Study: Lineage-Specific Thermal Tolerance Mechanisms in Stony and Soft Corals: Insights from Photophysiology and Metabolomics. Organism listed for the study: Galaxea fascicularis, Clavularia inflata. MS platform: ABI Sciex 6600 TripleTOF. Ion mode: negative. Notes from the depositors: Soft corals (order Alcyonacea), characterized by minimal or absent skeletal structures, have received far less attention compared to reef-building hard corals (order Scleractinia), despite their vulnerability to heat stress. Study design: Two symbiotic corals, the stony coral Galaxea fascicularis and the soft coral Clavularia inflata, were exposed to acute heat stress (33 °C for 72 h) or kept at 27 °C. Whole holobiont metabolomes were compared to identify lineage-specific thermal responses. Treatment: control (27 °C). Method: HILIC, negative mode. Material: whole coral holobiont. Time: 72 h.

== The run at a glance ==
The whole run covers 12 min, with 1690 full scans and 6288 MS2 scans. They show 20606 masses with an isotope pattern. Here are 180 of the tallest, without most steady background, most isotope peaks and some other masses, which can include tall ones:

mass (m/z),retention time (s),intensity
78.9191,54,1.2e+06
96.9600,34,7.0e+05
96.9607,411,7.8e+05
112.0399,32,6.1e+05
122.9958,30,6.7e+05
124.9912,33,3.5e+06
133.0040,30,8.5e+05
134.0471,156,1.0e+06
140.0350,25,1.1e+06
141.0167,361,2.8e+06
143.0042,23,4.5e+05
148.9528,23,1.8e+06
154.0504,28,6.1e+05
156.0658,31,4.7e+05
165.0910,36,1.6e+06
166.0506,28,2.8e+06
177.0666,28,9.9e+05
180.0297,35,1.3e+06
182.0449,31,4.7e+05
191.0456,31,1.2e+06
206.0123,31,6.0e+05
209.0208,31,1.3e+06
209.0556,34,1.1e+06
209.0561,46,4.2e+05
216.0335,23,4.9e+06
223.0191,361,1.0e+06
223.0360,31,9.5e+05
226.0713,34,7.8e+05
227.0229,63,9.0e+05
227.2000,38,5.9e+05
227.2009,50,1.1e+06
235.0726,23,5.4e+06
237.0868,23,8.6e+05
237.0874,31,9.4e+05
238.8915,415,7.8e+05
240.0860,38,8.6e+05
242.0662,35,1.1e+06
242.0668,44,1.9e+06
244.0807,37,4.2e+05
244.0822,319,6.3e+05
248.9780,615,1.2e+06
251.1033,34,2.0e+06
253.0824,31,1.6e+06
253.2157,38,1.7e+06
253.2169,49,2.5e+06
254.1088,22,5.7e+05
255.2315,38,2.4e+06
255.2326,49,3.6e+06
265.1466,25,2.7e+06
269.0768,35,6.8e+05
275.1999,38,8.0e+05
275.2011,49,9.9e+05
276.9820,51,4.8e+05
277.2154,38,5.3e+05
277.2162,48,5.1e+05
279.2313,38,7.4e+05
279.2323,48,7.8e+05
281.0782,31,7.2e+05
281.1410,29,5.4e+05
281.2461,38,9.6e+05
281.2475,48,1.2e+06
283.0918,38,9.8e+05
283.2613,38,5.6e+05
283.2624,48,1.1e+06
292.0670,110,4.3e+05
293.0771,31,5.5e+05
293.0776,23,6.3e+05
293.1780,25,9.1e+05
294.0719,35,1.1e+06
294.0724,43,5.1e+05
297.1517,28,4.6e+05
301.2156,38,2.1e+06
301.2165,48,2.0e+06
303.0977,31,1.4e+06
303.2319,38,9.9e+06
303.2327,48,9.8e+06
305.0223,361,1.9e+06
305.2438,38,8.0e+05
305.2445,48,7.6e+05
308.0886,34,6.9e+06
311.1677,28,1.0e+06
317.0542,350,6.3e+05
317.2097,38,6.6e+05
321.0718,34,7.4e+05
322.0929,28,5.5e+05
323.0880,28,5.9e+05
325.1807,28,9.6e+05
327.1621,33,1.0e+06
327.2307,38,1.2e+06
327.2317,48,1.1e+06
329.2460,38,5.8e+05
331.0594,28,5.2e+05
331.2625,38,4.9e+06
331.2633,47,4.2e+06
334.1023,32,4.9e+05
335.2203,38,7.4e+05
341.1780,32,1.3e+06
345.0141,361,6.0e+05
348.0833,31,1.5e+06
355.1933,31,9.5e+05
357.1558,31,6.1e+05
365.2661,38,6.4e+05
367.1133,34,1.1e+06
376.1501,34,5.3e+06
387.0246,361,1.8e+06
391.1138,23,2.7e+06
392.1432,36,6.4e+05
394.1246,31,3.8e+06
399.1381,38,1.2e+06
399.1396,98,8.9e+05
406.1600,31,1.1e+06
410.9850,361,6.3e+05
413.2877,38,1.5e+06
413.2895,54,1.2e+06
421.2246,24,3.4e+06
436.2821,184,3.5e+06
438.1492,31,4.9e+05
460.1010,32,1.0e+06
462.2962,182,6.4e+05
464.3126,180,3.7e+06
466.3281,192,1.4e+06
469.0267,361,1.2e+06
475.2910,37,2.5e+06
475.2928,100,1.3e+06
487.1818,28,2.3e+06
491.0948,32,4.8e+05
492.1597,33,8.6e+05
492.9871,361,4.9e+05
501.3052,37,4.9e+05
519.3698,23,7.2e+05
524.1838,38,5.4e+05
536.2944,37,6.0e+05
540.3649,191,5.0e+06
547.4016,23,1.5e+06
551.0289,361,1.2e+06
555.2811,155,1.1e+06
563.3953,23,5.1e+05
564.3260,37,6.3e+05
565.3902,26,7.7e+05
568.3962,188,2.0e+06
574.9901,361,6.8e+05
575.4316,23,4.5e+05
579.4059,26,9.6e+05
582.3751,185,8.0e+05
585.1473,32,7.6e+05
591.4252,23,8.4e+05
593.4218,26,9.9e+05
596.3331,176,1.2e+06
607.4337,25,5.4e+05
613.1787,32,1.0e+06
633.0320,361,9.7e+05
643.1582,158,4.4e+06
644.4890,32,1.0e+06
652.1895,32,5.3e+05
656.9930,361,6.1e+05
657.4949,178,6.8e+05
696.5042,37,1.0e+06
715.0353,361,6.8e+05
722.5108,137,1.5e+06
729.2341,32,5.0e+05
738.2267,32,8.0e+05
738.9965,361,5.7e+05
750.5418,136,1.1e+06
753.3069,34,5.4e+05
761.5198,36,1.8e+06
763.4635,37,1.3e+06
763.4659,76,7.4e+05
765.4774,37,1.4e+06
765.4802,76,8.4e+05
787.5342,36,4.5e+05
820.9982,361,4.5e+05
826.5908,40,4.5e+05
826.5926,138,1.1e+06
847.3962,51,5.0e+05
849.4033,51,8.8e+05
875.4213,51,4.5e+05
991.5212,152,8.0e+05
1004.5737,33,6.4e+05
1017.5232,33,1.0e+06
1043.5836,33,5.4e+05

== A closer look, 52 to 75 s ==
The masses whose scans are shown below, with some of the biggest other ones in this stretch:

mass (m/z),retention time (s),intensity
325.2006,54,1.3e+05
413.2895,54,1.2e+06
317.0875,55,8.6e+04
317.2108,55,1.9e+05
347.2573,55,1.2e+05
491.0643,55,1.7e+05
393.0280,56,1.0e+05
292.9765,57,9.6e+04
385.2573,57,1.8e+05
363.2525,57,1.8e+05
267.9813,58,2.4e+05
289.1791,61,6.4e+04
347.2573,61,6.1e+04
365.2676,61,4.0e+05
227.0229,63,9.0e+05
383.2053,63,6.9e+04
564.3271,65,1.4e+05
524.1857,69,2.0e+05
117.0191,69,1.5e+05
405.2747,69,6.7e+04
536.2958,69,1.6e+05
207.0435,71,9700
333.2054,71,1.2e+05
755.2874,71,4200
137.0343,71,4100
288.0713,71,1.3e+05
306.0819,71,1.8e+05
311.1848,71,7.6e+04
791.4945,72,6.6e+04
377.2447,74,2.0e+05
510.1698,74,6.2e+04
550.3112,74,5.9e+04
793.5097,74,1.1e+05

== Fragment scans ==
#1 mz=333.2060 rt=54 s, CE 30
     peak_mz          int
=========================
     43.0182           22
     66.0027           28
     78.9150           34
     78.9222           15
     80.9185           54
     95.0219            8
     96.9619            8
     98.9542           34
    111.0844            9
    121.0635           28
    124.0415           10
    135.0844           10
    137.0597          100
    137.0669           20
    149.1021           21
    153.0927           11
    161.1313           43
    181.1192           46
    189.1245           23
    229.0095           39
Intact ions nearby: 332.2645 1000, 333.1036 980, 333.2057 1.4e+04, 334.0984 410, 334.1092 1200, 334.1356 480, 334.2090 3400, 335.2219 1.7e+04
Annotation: Best ion formula, uncertain: C20H29O4-. Some main peaks are unassigned, so the spectrum may be mixed.

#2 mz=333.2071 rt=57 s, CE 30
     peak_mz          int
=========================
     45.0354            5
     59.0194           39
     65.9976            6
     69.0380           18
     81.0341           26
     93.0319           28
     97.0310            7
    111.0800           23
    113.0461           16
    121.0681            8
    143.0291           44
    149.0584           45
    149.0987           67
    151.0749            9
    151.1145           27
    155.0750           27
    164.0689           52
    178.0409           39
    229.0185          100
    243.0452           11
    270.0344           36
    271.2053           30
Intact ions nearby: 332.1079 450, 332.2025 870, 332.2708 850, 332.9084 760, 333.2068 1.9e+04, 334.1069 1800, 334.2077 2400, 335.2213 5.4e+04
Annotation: The ion is C20H29O4-. This scan alone may not settle the call. Some main peaks are unassigned, so the spectrum may be mixed.

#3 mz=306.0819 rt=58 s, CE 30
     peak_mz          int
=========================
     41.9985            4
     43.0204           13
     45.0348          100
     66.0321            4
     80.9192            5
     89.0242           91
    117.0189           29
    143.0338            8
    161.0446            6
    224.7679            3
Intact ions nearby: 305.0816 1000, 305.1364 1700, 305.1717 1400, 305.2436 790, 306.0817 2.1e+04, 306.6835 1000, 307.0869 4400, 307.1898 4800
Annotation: Best ion formula, uncertain: C11H16NO9-. (p = 0.50).
Assigned peaks:
161.0446: C6H9O5-
143.0338: C6H7O4-
117.0189: C4H5O4-
89.0242: C3H5O3-
45.0348: C2H5O-
43.0204: C2H3O-

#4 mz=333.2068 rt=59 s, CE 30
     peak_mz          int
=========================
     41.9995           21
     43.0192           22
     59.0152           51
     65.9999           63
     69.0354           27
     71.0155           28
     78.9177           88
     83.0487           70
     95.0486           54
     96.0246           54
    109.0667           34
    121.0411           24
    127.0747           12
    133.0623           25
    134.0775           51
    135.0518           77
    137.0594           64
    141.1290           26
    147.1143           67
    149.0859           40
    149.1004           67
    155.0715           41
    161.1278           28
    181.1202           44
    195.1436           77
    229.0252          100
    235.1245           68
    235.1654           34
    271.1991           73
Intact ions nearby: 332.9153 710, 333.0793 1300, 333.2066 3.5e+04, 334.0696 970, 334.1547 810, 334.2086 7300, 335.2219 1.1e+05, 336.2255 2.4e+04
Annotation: Best ion formula, uncertain: C20H29O4-. Some main peaks are unassigned, so the spectrum may be mixed.

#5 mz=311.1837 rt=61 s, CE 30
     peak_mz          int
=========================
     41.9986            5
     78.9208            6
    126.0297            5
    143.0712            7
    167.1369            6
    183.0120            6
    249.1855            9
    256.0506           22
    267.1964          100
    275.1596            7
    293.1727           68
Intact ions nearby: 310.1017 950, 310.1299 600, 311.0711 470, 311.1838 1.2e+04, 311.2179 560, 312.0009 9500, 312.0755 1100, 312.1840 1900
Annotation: C17H27O5-; most likely C17H28O5 as [M-H]-. No structure assigned. (p = 0.95).
Assigned peaks:
293.1727: C17H25O4- (H2O lost)
267.1964: C16H27O3- (CO2 lost)
249.1855: C16H25O2- (CH2O3 lost)
143.0712: C7H11O3-
Ranked candidates for C17H28O5 [M-H]-:
0.35 11-(2-hydroxy-3,4-dimethyl-5-oxofuran-2-yl)undecanoic acid, CC1=C(C)C(O)(CCCCCCCCCCC(=O)O)OC1=O
0.65 other

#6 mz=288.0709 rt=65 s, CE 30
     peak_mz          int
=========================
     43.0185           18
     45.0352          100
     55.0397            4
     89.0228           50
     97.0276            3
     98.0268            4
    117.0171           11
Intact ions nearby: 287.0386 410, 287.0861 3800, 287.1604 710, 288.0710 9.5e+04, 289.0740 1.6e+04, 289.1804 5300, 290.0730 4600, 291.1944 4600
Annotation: Best ion formula, uncertain: C11H14NO8-. (p = 0.61).
Assigned peaks:
89.0228: C3H5O3-
45.0352: C2H5O-
43.0185: C2H3O-

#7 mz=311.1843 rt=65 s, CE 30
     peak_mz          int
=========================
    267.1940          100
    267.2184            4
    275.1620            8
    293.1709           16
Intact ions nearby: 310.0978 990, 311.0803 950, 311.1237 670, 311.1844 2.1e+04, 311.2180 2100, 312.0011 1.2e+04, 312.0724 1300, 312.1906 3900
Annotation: Best ion formula, uncertain: C17H27O5-. Another ion of the same compound would help confirm this. (p = 0.66).
Assigned peaks:
275.1620: C17H23O3- (2 H2O lost)
267.1940: C16H27O3- (CO2 lost)

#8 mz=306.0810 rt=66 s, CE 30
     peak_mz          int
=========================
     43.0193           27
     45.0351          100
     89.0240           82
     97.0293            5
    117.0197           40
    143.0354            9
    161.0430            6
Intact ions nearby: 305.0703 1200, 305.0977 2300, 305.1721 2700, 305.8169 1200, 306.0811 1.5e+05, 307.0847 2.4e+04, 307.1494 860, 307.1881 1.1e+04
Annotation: Best ion formula, uncertain: C11H16NO9-. (p = 0.50).
Assigned peaks:
143.0354: C6H7O4-
117.0197: C4H5O4-
97.0293: C5H5O2-
89.0240: C3H5O3-
45.0351: C2H5O-
43.0193: C2H3O-

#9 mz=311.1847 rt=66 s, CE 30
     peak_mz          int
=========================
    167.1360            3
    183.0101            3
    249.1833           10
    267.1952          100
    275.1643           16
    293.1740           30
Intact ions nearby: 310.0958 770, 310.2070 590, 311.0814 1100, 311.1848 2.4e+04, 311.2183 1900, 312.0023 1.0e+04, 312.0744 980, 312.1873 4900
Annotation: C17H27O5-; most likely C17H28O5 as [M-H]-. No structure assigned. (p = 0.97).
Assigned peaks:
293.1740: C17H25O4- (H2O lost)
275.1643: C17H23O3- (2 H2O lost)
267.1952: C16H27O3- (CO2 lost)
249.1833: C16H25O2- (CH2O3 lost)
Ranked candidates for C17H28O5 [M-H]-:
0.35 11-(2-hydroxy-3,4-dimethyl-5-oxofuran-2-yl)undecanoic acid, CC1=C(C)C(O)(CCCCCCCCCCC(=O)O)OC1=O
0.65 other

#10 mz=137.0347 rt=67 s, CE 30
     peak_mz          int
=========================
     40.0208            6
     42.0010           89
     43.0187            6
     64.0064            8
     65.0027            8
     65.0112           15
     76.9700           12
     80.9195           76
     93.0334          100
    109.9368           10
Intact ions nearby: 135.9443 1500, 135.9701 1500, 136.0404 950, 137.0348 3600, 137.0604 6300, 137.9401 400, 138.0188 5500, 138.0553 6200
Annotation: C6H5N2O2-; most likely C6H6N2O2 as [M-H]-. No structure assigned. Some main peaks are unassigned, so the spectrum may be mixed. The spectrum may be mixed.

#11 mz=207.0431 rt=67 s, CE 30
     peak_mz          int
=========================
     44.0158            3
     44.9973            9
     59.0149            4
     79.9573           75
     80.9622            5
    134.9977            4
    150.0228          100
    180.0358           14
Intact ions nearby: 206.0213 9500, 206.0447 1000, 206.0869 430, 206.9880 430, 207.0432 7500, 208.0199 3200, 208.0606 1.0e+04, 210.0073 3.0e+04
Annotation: C6H11N2O4S-; most likely C6H12N2O4S as [M-H]-. No structure assigned. (p = 0.73).
Assigned peaks:
150.0228: C4H8NO3S- (C2H3NO lost)
59.0149: C2H3O2-
44.9973: CHO2-

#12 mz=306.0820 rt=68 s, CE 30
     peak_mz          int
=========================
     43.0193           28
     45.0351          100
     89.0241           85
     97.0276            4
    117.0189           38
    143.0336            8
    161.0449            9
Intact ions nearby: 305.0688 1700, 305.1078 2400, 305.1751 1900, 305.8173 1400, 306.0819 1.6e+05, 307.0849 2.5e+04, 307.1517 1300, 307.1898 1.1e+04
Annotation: Best ion formula, uncertain: C11H16NO9-. (p = 0.50).
Assigned peaks:
161.0449: C6H9O5-
143.0336: C6H7O4-
117.0189: C4H5O4-
97.0276: C5H5O2-
89.0241: C3H5O3-
45.0351: C2H5O-
43.0193: C2H3O-

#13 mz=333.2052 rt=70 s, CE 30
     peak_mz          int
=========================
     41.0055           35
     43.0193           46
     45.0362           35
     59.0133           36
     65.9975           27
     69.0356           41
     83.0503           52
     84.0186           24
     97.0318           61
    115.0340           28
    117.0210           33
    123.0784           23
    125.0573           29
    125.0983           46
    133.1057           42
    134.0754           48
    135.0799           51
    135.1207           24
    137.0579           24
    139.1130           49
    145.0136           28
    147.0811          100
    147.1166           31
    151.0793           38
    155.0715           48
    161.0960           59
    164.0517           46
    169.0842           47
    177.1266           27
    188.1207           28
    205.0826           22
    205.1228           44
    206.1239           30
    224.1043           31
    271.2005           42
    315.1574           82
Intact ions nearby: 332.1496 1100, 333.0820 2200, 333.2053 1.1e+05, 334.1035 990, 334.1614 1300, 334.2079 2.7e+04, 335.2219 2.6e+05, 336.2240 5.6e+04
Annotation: Best ion formula, uncertain: C20H29O4-. (p = 0.84).
Assigned peaks:
205.1228: C13H17O2-
177.1266: C12H17O-
161.0960: C11H13O-
155.0715: C8H11O3-
147.1166: C11H15-
147.0811: C10H11O-
139.1130: C9H15O-
135.0799: C9H11O-
125.0983: C8H13O-
117.0210: C4H5O4-
83.0503: C5H7O-
69.0356: C4H5O-
59.0133: C2H3O2-
45.0362: C2H5O-
43.0193: C2H3O-

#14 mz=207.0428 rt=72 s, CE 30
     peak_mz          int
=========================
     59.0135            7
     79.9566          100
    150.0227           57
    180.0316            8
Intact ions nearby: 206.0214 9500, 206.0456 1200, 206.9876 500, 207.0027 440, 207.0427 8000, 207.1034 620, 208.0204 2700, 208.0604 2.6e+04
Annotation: C6H11N2O4S-; most likely C6H12N2O4S as [M-H]-. No structure assigned. (p = 0.73).
Assigned peaks:
180.0316: C5H10NO4S- (HCN lost)
150.0227: C4H8NO3S- (C2H3NO lost)
59.0135: C2H3O2-

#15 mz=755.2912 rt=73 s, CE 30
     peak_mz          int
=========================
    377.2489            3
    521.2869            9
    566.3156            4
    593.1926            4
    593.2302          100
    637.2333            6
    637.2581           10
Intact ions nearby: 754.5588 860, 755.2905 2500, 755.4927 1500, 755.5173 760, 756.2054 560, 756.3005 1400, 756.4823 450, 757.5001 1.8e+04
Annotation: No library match. Tentative formulas, best first: C32H51O20-, score 0.49. The spectrum may be mixed.

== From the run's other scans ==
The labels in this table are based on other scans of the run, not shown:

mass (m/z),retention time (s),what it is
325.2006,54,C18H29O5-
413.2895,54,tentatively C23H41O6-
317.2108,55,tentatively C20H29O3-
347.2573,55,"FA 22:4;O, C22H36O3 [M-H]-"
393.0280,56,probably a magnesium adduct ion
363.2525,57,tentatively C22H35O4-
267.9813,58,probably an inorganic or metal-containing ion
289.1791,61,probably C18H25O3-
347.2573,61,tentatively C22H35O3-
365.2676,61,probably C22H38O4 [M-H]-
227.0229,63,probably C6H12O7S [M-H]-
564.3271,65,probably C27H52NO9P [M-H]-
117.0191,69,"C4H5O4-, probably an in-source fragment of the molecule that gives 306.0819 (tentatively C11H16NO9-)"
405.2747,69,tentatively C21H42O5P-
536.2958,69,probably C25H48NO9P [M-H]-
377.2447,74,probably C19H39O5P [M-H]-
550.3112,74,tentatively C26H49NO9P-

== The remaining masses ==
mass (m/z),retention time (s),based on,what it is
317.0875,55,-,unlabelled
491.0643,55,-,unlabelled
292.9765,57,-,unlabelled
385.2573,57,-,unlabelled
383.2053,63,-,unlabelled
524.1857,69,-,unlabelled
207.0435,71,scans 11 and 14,probably C6H12N2O4S [M-H]-
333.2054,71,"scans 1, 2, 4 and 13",tentatively C20H29O4- (the spectrum may be mixed)
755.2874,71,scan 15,unlabelled
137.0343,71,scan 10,probably C6H6N2O2 [M-H]- (the spectrum may be mixed)
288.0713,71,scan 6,tentatively C11H14NO8-
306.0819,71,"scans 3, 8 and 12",tentatively C11H16NO9-
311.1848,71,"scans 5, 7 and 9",probably C17H28O5 [M-H]-
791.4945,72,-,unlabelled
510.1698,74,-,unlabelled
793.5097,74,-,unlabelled